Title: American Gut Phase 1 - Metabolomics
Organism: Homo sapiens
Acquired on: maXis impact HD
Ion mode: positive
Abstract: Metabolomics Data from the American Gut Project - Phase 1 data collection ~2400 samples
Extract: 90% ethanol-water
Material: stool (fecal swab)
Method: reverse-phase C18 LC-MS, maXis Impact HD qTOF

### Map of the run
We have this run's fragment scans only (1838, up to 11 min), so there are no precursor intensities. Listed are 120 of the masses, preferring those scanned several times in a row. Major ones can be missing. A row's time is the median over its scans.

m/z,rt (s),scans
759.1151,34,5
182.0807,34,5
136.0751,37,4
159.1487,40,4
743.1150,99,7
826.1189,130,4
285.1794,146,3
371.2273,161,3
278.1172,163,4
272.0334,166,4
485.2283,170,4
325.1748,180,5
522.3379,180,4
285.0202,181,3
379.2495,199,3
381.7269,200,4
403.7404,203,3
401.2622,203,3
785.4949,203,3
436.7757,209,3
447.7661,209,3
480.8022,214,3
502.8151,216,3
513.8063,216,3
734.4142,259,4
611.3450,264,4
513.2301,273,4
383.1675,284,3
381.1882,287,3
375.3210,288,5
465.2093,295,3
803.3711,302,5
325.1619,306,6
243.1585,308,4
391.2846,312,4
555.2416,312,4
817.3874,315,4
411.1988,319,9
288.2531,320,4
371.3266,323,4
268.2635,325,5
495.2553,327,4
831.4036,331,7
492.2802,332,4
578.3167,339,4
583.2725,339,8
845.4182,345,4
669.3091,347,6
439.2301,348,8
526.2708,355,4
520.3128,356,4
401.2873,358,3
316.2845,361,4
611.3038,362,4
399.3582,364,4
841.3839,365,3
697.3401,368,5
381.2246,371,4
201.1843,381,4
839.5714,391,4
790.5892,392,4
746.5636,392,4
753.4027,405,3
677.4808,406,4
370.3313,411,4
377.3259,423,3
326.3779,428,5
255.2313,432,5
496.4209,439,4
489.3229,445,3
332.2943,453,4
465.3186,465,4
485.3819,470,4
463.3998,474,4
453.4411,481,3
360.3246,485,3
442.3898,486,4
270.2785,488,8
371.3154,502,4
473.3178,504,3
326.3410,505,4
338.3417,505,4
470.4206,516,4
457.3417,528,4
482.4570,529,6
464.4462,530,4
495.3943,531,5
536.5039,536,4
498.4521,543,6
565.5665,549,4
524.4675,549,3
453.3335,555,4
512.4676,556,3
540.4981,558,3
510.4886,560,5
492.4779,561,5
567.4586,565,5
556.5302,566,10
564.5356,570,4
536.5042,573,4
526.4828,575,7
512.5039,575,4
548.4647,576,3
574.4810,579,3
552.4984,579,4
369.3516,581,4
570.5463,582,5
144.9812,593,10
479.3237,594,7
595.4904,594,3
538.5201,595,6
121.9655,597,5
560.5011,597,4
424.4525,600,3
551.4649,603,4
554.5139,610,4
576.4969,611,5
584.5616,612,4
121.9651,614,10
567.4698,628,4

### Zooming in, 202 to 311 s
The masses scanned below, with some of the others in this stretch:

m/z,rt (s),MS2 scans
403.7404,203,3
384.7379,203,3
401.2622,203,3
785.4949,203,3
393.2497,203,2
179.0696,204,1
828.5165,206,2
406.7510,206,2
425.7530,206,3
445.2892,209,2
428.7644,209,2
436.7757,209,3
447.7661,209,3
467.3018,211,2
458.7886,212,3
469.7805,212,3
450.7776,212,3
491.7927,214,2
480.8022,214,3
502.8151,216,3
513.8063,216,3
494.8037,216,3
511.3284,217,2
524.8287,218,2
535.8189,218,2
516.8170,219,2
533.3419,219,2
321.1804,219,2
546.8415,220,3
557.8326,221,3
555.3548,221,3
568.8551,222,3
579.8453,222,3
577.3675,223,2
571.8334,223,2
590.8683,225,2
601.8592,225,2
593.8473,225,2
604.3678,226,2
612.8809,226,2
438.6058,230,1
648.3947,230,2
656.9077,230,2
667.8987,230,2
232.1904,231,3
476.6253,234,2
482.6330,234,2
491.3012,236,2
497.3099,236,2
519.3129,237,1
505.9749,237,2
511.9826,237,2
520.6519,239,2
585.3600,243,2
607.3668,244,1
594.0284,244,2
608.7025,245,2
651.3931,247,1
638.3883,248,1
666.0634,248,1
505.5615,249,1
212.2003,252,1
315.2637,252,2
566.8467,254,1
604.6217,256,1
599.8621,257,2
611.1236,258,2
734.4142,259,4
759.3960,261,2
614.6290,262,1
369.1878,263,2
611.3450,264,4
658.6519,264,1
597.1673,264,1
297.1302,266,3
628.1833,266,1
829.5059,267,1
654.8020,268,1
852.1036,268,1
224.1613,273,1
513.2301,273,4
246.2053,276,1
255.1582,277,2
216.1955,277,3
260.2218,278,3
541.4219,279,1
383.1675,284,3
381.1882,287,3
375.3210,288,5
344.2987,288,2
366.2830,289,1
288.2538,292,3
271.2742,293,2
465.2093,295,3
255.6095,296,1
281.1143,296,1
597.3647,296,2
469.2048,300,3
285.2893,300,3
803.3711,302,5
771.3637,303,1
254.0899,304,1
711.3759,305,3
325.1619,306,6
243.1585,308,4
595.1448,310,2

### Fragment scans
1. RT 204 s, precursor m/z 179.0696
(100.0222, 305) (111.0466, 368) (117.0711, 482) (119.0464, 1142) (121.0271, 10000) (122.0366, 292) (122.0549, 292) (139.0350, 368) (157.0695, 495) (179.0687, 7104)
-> Ranked ion formulas (unconfirmed): C10H11O3+, score 0.67.

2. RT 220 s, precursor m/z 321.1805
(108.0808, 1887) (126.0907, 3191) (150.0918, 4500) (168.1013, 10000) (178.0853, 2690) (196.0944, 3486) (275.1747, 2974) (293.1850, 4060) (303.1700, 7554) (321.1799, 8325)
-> Likely formula C17H24N2O4 ([M+H]+, ion C17H25N2O4+). Confidence 0.90.
Peaks: 321.1799 = precursor | 303.1700 = C17H23N2O3+ (H2O lost) | 293.1850 = C16H25N2O3+ (CO lost) | 275.1747 = C16H23N2O2+ (CH2O2 lost) | 178.0853 = C10H12NO2+ (C7H13NO2 lost) | 168.1013 = C9H14NO2+ (C8H11NO2 lost) | 126.0907 = C7H12NO+ (C10H13NO3 lost) | 108.0808 = C7H10N+

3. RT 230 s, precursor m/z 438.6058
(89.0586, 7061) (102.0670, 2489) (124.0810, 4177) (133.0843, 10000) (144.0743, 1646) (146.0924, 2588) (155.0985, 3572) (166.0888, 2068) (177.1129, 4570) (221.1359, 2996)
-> Small ions: 89.0586 C4H9O2+. Possible markers: 89.0586 (polyethylene glycol unit).

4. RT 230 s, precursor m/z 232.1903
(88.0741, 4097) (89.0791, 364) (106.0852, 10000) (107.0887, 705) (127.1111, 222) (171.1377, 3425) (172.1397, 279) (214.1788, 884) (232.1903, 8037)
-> Tentative composition C12H26NO3+. The call may need more than this one scan. Confidence 0.72.
Peaks: 232.1903 = precursor | 214.1788 = C12H24NO2+ (H2O lost) | 171.1377 = C10H19O2+ (C2H7NO lost) | 106.0852 = C4H12NO2+ (C8H14O lost)
Chance of each structure for C12H25NO3 [M+H]+: N,N-bis(2-hydroxyethyl)octanamide, CCCCCCCC(=O)N(CCO)CCO: 0.48 | something else: 0.52

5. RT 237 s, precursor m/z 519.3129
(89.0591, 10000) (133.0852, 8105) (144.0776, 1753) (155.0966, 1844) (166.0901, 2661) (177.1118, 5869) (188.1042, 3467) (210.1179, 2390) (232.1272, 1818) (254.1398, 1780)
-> Small ions: 89.0591 C4H9O2+. Possible markers: 89.0591 (polyethylene glycol unit).

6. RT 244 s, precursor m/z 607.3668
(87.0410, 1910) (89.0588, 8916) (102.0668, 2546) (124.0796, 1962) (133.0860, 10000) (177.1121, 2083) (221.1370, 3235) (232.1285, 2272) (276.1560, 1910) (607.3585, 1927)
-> Tentative composition C30H55O12+. Confidence 0.81.
Peaks: 607.3585 = precursor | 221.1370 = C10H21O5+ | 177.1121 = C8H17O4+ | 133.0860 = C6H13O3+ | 89.0588 = C4H9O2+

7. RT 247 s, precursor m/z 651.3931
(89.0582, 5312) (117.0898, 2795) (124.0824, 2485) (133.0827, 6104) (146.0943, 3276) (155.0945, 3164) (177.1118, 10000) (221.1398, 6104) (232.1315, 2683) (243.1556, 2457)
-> Small ions: 89.0582 C4H9O2+. Possible markers: 89.0582 (polyethylene glycol unit).

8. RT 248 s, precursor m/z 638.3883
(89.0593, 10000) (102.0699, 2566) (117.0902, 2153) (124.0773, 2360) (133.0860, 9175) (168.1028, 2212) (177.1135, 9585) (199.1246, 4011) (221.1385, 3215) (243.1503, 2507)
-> Small ions: 133.0860 C6H13O3+, 89.0593 C4H9O2+. Possible markers: 133.0860 (polyethylene glycol unit), 89.0593 (polyethylene glycol unit).

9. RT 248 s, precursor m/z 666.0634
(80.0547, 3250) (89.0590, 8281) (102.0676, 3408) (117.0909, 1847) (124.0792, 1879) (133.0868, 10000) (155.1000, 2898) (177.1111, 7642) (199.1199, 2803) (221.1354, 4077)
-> Small ions: 117.0909 C6H13O2+, 89.0590 C4H9O2+. Possible markers: 89.0590 (polyethylene glycol unit).

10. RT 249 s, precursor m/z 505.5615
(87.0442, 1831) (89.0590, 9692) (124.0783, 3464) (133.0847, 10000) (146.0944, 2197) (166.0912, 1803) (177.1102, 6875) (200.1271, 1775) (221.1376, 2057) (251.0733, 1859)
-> Small ions: 89.0590 C4H9O2+, 87.0442 C4H7O2+. Possible markers: 89.0590 (polyethylene glycol unit).

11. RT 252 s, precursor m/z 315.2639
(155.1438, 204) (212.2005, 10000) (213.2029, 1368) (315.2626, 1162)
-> Tentatively 2-[3-(decanoylamino)propyl-dimethylazaniumyl]acetate, CCCCCCCCCC(=O)NCCC[N+](C)(C)CC(=O)[O-] (C17H34N2O3, [M+H]+). Confidence 0.53.
Peaks: 315.2626 = precursor | 212.2005 = C13H26NO+ (C4H9NO2 lost)
Chance of each structure for C17H34N2O3 [M+H]+: 2-[3-(decanoylamino)propyl-dimethylazaniumyl]acetate, CCCCCCCCCC(=O)NCCC[N+](C)(C)CC(=O)[O-]: 0.53 | something else: 0.47

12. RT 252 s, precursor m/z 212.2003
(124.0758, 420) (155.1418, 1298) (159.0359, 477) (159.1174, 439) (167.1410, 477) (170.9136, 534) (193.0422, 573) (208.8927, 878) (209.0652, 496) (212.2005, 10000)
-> The ion is C13H26NO+.

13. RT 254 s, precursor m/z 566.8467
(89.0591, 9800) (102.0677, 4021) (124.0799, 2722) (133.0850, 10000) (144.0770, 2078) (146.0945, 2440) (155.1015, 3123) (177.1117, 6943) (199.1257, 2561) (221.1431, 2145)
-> Small ions: 89.0591 C4H9O2+. Possible markers: 89.0591 (polyethylene glycol unit).

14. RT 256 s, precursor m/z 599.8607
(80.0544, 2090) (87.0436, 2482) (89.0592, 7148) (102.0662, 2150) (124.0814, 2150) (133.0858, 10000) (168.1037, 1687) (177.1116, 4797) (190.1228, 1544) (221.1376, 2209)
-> Small ions: 133.0858 C6H13O3+, 89.0592 C4H9O2+, 87.0436 C4H7O2+. Possible markers: 133.0858 (polyethylene glycol unit), 89.0592 (polyethylene glycol unit).

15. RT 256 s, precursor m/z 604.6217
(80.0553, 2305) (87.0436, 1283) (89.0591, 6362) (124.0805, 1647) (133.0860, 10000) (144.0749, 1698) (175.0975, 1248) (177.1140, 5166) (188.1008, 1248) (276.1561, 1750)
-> Small ions: 144.0749 C5H10N3O2+, 133.0860 C6H13O3+, 89.0591 C4H9O2+, 87.0436 C4H7O2+. Possible markers: 133.0860 (polyethylene glycol unit), 89.0591 (polyethylene glycol unit).

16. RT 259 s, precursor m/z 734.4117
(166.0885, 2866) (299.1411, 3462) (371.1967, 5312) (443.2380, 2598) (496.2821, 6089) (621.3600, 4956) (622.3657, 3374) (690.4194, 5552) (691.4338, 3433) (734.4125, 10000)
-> Neutral losses: CO2 to 690.4194.

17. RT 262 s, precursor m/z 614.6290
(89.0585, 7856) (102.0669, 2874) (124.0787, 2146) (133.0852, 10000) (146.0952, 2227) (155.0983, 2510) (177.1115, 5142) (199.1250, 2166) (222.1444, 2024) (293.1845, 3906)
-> Small ions: 146.0952 C10H12N+, 89.0585 C4H9O2+. Possible markers: 89.0585 (polyethylene glycol unit).

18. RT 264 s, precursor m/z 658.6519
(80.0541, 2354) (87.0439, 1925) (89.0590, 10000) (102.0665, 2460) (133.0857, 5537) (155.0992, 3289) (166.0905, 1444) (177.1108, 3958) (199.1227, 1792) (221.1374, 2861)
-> Small ions: 133.0857 C6H13O3+, 89.0590 C4H9O2+, 87.0439 C4H7O2+. Possible markers: 133.0857 (polyethylene glycol unit), 89.0590 (polyethylene glycol unit).

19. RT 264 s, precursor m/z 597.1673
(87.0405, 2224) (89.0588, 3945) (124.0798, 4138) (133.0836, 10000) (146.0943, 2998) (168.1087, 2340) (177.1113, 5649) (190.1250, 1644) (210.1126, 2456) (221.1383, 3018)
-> Small ions: 89.0588 C4H9O2+. Possible markers: 89.0588 (polyethylene glycol unit).

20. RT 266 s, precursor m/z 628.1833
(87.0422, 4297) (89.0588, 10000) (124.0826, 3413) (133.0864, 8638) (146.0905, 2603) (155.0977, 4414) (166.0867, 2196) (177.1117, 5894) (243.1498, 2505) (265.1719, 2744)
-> Small ions: 89.0588 C4H9O2+. Possible markers: 89.0588 (polyethylene glycol unit).

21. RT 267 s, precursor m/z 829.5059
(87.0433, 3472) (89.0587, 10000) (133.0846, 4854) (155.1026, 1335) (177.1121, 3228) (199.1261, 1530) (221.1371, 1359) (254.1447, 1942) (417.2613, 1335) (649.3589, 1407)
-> Small ions: 89.0587 C4H9O2+, 87.0433 C4H7O2+. Possible markers: 89.0587 (polyethylene glycol unit).

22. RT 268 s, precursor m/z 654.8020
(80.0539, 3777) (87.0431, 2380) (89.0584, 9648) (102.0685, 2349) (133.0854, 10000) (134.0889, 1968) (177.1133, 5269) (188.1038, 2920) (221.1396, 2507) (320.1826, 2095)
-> Small ions: 133.0854 C6H13O3+, 89.0584 C4H9O2+, 87.0431 C4H7O2+. Possible markers: 133.0854 (polyethylene glycol unit), 89.0584 (polyethylene glycol unit).

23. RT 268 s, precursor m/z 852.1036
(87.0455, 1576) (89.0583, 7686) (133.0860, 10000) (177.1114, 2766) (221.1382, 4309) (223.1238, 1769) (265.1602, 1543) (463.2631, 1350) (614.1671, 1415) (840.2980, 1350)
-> Small ions: 133.0860 C6H13O3+, 89.0583 C4H9O2+. Possible markers: 133.0860 (polyethylene glycol unit), 89.0583 (polyethylene glycol unit).

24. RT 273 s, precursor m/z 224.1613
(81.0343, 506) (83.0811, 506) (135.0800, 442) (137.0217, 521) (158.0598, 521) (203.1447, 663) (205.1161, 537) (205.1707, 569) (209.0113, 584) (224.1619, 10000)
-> Tentative composition C11H23NNaO2+. Another ion of the same compound would help confirm this.

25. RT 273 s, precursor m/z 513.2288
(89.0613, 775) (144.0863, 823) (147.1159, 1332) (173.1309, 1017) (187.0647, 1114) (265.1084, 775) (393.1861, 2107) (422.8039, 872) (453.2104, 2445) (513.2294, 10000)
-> Small ions: 173.1309 C13H17+, 147.1159 C11H15+.

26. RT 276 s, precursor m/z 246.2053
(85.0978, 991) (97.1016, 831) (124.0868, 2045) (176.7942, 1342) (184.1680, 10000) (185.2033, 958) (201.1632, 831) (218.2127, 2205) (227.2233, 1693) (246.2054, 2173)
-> Likely formula C13H27NO3 ([M+H]+, ion C13H28NO3+). This scan alone may not settle the call. Confidence 0.79.
Peaks: 246.2054 = precursor | 184.1680 = C11H22NO+ (C2H6O2 lost)

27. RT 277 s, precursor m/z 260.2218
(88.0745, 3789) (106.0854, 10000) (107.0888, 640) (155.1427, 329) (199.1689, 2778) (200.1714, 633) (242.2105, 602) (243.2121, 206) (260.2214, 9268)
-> Likely N,N-bis(2-hydroxyethyl)decanamide, CCCCCCCCCC(=O)N(CCO)CCO (C14H29NO3, [M+H]+). Confidence 0.77. Likely class: Fatty Acyls.
Peaks: 260.2214 = precursor | 242.2105 = C14H28NO2+ (H2O lost) | 199.1689 = C12H23O2+ (C2H7NO lost) | 106.0854 = C4H12NO2+ from *N(CCO)CCO | 88.0745 = C4H10NO+ (C10H20O2 lost)
Chance of each structure for C14H29NO3 [M+H]+: N,N-bis(2-hydroxyethyl)decanamide, CCCCCCCCCC(=O)N(CCO)CCO: 0.77 | something else: 0.23

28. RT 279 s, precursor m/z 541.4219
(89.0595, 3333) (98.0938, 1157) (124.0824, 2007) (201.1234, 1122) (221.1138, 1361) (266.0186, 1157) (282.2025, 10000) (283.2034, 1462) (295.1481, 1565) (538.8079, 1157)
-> Comes out with scan 27, and the two masses fit one molecule, C14H29NO3, as [M+H]+ there and [2M+Na]+ here. Going by this scan only: Small ions: 89.0595 C4H9O2+. Possible markers: 89.0595 (polyethylene glycol unit).

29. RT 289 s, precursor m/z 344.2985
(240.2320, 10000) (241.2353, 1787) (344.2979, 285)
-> The ion is C19H39N2O3+. Confidence 0.97. Likely class: Carboxylic acids and derivatives. What was isolated is the M+1 isotope of that ion.

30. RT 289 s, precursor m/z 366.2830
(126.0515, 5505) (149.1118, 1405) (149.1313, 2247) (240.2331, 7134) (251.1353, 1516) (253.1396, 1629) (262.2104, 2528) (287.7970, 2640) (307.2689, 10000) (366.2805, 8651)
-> Small ions: 149.1313 C11H17+.

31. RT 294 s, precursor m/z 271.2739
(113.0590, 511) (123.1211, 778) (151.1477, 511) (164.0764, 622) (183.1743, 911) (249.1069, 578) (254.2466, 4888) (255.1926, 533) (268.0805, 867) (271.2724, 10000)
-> [M+H]+ of C16H34N2O; probably putrescine-C12:0, CCCCCCCCCCCC(=O)NCCCCN or a near isomer. Confidence 0.75.
Peaks: 271.2724 = precursor | 254.2466 = C16H32NO+ (NH3 lost) | 183.1743 = C12H23O+ (C4H12N2 lost)
Chance of each structure for C16H34N2O [M+H]+: putrescine-C12:0, CCCCCCCCCCCC(=O)NCCCCN: 0.36 | something else: 0.64

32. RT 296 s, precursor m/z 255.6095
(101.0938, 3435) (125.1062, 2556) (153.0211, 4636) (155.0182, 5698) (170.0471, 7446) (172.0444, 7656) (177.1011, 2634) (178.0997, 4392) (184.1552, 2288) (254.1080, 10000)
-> Unknown.

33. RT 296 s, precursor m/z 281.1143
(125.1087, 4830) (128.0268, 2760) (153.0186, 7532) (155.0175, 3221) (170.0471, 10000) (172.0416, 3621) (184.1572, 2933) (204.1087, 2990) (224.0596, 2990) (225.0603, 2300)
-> No annotation.

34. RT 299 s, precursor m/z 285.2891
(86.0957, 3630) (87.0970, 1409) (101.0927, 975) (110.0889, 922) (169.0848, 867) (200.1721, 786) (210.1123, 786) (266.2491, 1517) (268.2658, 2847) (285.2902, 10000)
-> The ion is C17H37N2O+.

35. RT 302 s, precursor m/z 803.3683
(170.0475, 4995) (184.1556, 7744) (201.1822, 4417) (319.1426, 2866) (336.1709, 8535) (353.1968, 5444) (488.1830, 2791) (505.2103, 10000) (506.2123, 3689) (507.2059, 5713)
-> No confident match or formula.

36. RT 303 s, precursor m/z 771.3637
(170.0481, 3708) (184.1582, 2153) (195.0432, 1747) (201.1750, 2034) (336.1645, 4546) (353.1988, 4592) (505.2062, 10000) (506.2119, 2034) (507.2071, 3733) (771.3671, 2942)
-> Unassigned.

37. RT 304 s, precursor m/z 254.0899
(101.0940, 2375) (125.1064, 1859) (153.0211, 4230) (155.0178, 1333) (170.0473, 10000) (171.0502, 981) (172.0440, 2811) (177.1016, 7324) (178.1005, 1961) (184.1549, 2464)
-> Not annotated.

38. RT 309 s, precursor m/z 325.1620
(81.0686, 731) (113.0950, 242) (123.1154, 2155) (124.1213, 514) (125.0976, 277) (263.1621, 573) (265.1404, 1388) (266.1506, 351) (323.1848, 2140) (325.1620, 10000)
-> Likely formula C15H26O6 ([M+Na]+, ion C15H26NaO6+). Confidence 0.94.
Peaks: 325.1620 = precursor | 266.1506 = C15H22O4+• | 265.1404 = C13H22NaO4+ (C2H4O2 lost) | 123.1154 = C9H15+ | 113.0950 = C7H13O+ | 81.0686 = C6H9+
Chance of each structure for C15H26O6 [M+Na]+: 2,2-bis(acetyloxymethyl)heptyl acetate, CCCCCC(COC(C)=O)(COC(C)=O)COC(C)=O: 0.08 | (3,6-diacetyloxy-2,4-dimethylheptyl) acetate, CC(=O)OCC(C)C(OC(C)=O)C(C)CC(C)OC(C)=O: 0.08 | something else: 0.84

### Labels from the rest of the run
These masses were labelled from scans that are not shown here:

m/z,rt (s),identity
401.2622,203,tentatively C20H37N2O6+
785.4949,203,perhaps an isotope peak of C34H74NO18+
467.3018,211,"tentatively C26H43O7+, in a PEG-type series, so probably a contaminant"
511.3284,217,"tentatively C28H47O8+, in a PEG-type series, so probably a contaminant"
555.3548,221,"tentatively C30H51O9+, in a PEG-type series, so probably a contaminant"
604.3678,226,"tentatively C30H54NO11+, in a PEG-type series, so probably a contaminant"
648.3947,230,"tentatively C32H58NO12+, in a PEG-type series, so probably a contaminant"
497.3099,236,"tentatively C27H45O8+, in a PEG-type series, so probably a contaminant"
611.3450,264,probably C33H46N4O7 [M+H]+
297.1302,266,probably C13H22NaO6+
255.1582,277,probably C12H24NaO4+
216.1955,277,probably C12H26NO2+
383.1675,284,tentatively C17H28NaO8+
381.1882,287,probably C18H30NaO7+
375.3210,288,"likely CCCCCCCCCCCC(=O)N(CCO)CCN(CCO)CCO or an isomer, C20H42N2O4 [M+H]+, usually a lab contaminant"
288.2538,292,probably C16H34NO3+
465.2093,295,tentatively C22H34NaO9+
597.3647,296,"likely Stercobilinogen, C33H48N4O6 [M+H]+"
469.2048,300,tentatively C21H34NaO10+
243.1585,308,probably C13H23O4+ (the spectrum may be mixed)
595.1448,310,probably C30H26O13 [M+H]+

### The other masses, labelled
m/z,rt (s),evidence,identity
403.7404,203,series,"probably a PEG-type polymer or detergent, one of a series with steps of C2H4O"
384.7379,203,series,"probably a PEG-type polymer or detergent, one of a series with steps of C2H4O"
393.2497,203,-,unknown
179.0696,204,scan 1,unknown
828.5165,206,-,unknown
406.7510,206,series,"probably a PEG-type polymer or detergent, one of a series with steps of C2H4O"
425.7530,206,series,"probably a PEG-type polymer or detergent, one of a series with steps of C2H4O"
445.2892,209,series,"probably a PEG-type polymer or detergent, one of a series with steps of C2H4O"
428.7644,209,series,"probably a PEG-type polymer or detergent, one of a series with steps of C2H4O"
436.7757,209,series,"probably a PEG-type polymer or detergent, one of a series with steps of C2H4O"
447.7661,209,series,"probably a PEG-type polymer or detergent, one of a series with steps of C2H4O"
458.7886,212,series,"probably a PEG-type polymer or detergent, one of a series with steps of C2H4O"
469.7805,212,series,"probably a PEG-type polymer or detergent, one of a series with steps of C2H4O"
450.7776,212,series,"probably a PEG-type polymer or detergent, one of a series with steps of C2H4O"
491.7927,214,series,"probably a PEG-type polymer or detergent, one of a series with steps of C2H4O"
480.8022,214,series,"probably a PEG-type polymer or detergent, one of a series with steps of C2H4O"
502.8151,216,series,"probably a PEG-type polymer or detergent, one of a series with steps of C2H4O"
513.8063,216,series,"probably a PEG-type polymer or detergent, one of a series with steps of C2H4O"
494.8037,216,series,"probably a PEG-type polymer or detergent, one of a series with steps of C2H4O"
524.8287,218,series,"probably a PEG-type polymer or detergent, one of a series with steps of C2H4O"
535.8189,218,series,"probably a PEG-type polymer or detergent, one of a series with steps of C2H4O"
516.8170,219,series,"probably a PEG-type polymer or detergent, one of a series with steps of C2H4O"
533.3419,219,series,"probably a PEG-type polymer or detergent, one of a series with steps of C2H4O"
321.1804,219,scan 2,probably C17H24N2O4 [M+H]+
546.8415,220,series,"probably a PEG-type polymer or detergent, one of a series with steps of C2H4O"
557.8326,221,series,"probably a PEG-type polymer or detergent, one of a series with steps of C2H4O"
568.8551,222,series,"probably a PEG-type polymer or detergent, one of a series with steps of C2H4O"
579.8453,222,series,"probably a PEG-type polymer or detergent, one of a series with steps of C2H4O"
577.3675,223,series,"probably a PEG-type polymer or detergent, one of a series with steps of C2H4O"
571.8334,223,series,"probably a PEG-type polymer or detergent, one of a series with steps of C2H4O"
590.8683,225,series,"probably a PEG-type polymer or detergent, one of a series with steps of C2H4O"
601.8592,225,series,"probably a PEG-type polymer or detergent, one of a series with steps of C2H4O"
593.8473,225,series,"probably a PEG-type polymer or detergent, one of a series with steps of C2H4O"
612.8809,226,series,"probably a PEG-type polymer or detergent, one of a series with steps of C2H4O"
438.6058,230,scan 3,unknown
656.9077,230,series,"probably a PEG-type polymer or detergent, one of a series with steps of C2H4O"
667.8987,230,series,"probably a PEG-type polymer or detergent, one of a series with steps of C2H4O"
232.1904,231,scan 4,tentatively C12H26NO3+
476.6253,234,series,"probably a PEG-type polymer or detergent, one of a series with steps of C2H4O"
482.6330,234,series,"probably a PEG-type polymer or detergent, one of a series with steps of C2H4O"
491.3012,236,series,"probably a PEG-type polymer or detergent, one of a series with steps of C2H4O"
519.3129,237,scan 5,unknown
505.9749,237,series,"probably a PEG-type polymer or detergent, one of a series with steps of C2H4O"
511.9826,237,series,"probably a PEG-type polymer or detergent, one of a series with steps of C2H4O"
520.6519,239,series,"probably a PEG-type polymer or detergent, one of a series with steps of C2H4O"
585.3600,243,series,"probably a PEG-type polymer or detergent, one of a series with steps of C2H4O"
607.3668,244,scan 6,tentatively C30H55O12+
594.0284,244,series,"probably a PEG-type polymer or detergent, one of a series with steps of C2H4O"
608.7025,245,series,"probably a PEG-type polymer or detergent, one of a series with steps of C2H4O"
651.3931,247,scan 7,unknown
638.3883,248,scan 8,unknown
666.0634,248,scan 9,unknown
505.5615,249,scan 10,unknown
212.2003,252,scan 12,probably C13H26NO+
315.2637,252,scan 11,"tentatively 2-[3-(decanoylamino)propyl-dimethylazaniumyl]acetate, C17H34N2O3 [M+H]+, usually a lab contaminant"
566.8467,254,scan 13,unknown
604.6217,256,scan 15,unknown
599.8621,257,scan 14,unknown
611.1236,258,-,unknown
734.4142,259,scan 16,unknown
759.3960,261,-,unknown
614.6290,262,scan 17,unknown
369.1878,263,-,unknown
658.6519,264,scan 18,unknown
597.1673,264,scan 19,unknown
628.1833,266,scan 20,unknown
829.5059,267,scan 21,unknown
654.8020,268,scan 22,unknown
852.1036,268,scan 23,unknown
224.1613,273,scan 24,tentatively C11H23NNaO2+
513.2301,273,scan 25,unknown
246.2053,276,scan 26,probably C13H27NO3 [M+H]+
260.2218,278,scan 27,"likely N,N-bis(2-hydroxyethyl)decanamide, C14H29NO3 [M+H]+, usually a lab contaminant"
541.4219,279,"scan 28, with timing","probably [2M+Na]+ of the molecule that gives 260.2218 (likely N,N-bis(2-hydroxyethyl)decanamide), usually a lab contaminant"
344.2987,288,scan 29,perhaps an isotope peak of C19H39N2O3+
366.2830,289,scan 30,unknown
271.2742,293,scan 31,"likely putrescine-C12:0 or an isomer, C16H34N2O [M+H]+"
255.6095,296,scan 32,unknown
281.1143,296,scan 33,unknown
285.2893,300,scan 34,probably C17H37N2O+
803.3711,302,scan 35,unknown
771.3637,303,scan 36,unknown
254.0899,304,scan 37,unknown
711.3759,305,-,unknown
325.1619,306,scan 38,probably C15H26O6 [M+Na]+

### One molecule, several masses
- At 278 s, 2 masses probably come from one molecule, likely N,N-bis(2-hydroxyethyl)decanamide (C14H29NO3), usually a lab contaminant: 260.2218 [M+H]+ and 541.4219 [2M+Na]+.